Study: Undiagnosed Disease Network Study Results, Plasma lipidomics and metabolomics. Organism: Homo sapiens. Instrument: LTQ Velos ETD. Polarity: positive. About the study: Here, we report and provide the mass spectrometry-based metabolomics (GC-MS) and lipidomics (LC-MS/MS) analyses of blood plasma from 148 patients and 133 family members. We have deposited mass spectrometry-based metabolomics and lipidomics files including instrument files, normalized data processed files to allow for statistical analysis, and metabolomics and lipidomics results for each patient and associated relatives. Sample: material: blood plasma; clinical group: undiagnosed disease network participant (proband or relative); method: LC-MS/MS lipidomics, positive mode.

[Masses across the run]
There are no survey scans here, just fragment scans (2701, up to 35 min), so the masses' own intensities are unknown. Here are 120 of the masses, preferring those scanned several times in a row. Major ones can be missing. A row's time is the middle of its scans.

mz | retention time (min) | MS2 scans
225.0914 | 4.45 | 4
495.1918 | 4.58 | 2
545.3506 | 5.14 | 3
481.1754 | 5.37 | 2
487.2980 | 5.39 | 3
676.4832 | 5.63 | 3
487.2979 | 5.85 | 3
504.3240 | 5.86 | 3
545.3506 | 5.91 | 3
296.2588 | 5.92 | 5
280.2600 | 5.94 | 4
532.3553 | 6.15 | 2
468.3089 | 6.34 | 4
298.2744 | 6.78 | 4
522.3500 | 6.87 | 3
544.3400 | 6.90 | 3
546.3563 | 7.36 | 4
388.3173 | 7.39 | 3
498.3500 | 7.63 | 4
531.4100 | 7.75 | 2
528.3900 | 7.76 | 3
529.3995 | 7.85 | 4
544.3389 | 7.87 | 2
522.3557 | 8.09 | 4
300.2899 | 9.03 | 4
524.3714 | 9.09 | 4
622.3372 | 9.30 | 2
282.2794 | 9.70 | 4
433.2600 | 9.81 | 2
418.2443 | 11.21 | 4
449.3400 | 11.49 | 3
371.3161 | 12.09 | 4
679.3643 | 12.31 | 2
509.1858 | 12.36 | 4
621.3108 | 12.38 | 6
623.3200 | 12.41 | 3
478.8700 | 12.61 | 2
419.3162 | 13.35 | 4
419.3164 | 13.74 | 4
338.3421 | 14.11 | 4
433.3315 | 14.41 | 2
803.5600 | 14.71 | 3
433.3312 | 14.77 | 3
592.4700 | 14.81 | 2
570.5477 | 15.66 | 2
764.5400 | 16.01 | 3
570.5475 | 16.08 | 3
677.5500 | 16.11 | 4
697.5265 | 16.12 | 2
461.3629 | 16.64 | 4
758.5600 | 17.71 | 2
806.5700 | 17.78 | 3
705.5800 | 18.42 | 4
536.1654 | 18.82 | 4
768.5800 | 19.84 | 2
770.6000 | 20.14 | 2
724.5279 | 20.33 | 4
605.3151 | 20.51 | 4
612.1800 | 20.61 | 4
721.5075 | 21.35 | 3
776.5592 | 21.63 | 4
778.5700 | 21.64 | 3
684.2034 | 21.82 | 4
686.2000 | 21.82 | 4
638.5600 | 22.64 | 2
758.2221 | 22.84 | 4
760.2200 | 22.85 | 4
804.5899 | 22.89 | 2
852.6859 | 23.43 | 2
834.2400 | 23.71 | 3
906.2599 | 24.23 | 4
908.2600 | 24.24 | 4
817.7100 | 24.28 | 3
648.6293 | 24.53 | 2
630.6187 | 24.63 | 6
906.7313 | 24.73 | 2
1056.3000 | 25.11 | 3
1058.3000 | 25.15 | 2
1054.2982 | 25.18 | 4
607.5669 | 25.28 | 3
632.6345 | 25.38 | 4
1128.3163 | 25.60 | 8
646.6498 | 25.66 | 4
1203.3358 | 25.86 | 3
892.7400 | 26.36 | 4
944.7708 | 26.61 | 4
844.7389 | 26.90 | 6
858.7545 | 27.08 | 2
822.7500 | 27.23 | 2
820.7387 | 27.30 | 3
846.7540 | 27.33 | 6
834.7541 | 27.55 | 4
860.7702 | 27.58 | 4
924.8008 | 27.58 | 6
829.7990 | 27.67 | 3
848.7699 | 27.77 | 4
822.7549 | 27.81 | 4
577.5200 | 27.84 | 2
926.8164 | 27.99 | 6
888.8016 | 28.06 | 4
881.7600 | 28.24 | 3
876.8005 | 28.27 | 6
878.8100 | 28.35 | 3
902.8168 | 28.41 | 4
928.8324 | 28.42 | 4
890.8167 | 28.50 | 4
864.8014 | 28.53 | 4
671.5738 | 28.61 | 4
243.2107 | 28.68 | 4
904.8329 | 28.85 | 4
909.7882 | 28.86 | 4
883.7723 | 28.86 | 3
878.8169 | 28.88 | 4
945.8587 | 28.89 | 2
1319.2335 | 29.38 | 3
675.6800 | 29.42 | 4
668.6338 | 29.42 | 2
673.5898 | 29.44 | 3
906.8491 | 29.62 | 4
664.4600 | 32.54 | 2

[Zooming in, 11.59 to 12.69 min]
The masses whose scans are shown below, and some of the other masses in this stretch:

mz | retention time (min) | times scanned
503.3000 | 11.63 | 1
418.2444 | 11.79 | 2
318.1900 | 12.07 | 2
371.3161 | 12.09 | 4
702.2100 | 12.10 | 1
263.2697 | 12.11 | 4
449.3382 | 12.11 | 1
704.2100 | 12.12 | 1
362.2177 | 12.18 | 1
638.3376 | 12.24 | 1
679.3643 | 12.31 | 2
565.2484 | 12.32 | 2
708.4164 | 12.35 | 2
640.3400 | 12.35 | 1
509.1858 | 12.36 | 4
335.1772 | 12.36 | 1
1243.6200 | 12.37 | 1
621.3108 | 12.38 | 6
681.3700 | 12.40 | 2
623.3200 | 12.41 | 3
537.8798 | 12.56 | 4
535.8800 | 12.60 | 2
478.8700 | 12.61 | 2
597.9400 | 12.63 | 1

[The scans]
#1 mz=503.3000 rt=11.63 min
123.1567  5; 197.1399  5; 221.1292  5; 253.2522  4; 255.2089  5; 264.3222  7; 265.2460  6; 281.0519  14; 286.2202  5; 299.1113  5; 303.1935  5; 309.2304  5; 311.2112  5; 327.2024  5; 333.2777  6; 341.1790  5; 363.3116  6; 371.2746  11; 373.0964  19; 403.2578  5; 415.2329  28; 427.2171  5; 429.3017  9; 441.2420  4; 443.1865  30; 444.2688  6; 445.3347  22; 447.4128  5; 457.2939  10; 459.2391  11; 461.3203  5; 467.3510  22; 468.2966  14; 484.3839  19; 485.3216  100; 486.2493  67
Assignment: Composition C29H43O7+; not identified further. A better scan would help confirm this.

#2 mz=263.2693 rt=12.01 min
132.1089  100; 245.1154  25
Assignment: Best ion formula, uncertain: C14H35N2O2+. A better scan would help confirm this. Much of the strong signal is not assigned to this ion.

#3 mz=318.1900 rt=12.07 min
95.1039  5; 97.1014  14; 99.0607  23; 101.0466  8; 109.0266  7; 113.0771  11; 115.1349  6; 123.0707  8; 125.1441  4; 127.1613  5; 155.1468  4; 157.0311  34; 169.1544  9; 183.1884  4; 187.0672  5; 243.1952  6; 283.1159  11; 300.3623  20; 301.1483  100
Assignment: Composition C15H28NO6+; not identified further. A better scan would help confirm this. Much of the strong signal is not assigned to this ion.

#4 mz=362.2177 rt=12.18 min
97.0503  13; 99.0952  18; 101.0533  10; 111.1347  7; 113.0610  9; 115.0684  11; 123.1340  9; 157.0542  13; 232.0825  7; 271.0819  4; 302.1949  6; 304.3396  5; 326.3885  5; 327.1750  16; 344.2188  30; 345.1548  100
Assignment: Composition C17H32NO7+; not identified further. A better scan would help confirm this.

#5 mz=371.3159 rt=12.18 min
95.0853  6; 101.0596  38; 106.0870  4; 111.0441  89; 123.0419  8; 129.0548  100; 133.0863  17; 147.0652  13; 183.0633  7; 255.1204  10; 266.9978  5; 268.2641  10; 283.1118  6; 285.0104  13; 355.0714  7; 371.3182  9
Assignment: [M+H]+ of C22H42O4; best candidate, uncertain: Di(2-ethylhexyl) adipate, CCCCC(CC)COC(=O)CCCCC(=O)OCC(CC)CCCC. Class: Fatty Acyls.
Chance of each structure for C22H42O4 [M+H]+: 0.67 Di(2-ethylhexyl) adipate, CCCCC(CC)COC(=O)CCCCC(=O)OCC(CC)CCCC; 0.11 Dioctyl adipate, CCCCCCCCOC(=O)CCCCC(=O)OCCCCCCCC; 0.22 none of these
Peaks: 95.0853 C7H11+; 101.0596 C5H9O2+; 111.0441 C6H7O2+; 129.0548 C6H9O3+; 147.0652 C6H11O4+; 371.3182 precursor

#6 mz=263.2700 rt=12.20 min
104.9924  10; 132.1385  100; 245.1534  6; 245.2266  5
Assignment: Best ion formula, uncertain: C14H35N2O2+.
Peaks: 132.1385 C7H18NO+

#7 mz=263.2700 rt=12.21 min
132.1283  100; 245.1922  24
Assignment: Best ion formula, uncertain: C14H35N2O2+. A better scan would help confirm this. Much of the strong signal is not assigned to this ion.

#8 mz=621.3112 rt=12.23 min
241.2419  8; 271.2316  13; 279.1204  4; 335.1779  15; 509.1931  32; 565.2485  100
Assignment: C33H51O7P2+; most likely C33H50O7P2 as [M+H]+. No structure assigned. Class: Benzene and substituted derivatives. A better scan would help confirm this.
Chance of each structure for C33H50O7P2 [M+H]+: 0.29 CC(C)(C)c1ccc(OP2OCC3(CO2)COP(=O)(Oc2ccc(C(C)(C)C)cc2C(C)(C)C)OC3)c(C(C)(C)C)c1; 0.03 CC(C)(C)c1ccc(OP2(=O)OCC3(CO2)COP(=O)(c2ccc(C(C)(C)C)cc2C(C)(C)C)OC3)c(C(C)(C)C)c1 (in silico); 0.68 none of these
Peaks: 335.1779 C19H28O3P+; 565.2485 C29H43O7P2+ loss of C4H8

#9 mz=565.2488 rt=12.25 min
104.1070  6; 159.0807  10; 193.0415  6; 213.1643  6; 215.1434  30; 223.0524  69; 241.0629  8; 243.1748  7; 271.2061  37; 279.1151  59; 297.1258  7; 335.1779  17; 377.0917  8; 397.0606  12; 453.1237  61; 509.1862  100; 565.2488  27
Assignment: Best ion formula, uncertain: C29H43O7P2+.
Peaks: 159.0807 C11H11O+; 213.1643 C16H21+; 215.1434 C15H19O+; 223.0524 C11H12O3P+; 241.0629 C11H14O4P+; 243.1748 C17H23O+; 271.2061 C19H27O+; 279.1151 C15H20O3P+; 297.1258 C15H22O4P+; 335.1779 C19H28O3P+; 377.0917 C15H23O7P2+; 397.0606 C17H19O7P2+; 453.1237 C21H27O7P2+; 509.1862 C25H35O7P2+ loss of C4H8; 565.2488 precursor

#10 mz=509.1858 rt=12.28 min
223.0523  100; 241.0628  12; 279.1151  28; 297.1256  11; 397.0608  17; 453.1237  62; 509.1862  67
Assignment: Likely metal adduct ion.

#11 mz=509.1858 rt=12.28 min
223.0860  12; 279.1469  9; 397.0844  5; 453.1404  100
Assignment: Not annotated.

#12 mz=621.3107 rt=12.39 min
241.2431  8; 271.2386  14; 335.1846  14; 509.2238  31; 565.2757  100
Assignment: Composition C33H51O7P2+; not identified further. A better scan would help confirm this. Much of the strong signal is not assigned to this ion.

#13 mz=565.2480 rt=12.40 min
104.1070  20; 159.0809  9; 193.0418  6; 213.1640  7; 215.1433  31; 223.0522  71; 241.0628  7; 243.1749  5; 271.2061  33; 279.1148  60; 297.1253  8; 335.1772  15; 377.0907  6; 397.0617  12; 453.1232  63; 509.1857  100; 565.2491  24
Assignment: Best ion formula, uncertain: C29H43O7P2+.
Peaks: 159.0809 C11H11O+; 213.1640 C16H21+; 215.1433 C15H19O+; 223.0522 C11H12O3P+; 241.0628 C11H14O4P+; 243.1749 C17H23O+; 271.2061 C19H27O+; 279.1148 C15H20O3P+; 297.1253 C15H22O4P+; 335.1772 C19H28O3P+; 377.0907 C15H23O7P2+; 397.0617 C17H19O7P2+; 453.1232 C21H27O7P2+; 509.1857 C25H35O7P2+ loss of C4H8; 565.2491 precursor

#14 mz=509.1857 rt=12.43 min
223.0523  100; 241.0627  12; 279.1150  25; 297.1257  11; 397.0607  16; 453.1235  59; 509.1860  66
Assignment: Likely metal adduct ion.

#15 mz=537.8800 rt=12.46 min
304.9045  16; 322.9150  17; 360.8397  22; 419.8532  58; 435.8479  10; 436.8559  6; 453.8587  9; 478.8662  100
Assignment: Likely inorganic or metal-containing ion.

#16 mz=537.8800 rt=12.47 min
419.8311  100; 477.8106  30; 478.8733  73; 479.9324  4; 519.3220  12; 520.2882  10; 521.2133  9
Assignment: Likely inorganic or metal-containing ion. A better scan would help confirm this.

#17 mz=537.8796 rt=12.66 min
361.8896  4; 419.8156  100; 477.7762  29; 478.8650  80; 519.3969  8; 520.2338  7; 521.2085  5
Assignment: Likely inorganic or metal-containing ion.

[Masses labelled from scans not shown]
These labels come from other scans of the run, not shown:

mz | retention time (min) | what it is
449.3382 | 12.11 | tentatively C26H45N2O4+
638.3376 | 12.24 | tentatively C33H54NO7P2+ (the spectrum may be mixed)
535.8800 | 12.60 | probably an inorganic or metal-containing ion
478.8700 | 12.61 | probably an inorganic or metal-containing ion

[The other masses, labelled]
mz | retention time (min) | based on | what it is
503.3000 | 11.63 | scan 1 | probably C29H43O7+
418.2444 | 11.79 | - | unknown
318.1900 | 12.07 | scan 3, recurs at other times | probably C15H28NO6+ (the spectrum may be mixed) (perhaps background, or a peak's tail)
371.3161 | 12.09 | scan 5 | tentatively Di(2-ethylhexyl) adipate, C22H42O4 [M+H]+, usually a lab contaminant
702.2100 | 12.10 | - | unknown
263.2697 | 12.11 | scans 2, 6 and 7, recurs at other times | tentatively C14H35N2O2+ (the spectrum may be mixed) (perhaps background, or a peak's tail)
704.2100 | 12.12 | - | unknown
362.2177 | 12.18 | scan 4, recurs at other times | probably C17H32NO7+ (perhaps background, or a peak's tail)
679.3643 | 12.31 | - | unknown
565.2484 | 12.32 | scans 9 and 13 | tentatively C29H43O7P2+
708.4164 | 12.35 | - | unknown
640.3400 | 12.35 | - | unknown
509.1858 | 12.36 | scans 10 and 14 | probably a metal adduct ion
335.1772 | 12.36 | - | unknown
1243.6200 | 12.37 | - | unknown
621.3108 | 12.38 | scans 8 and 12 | probably C33H50O7P2 [M+H]+
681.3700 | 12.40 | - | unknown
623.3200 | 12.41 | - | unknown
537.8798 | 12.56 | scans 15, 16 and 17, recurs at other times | probably an inorganic or metal-containing ion (perhaps background, or a peak's tail)
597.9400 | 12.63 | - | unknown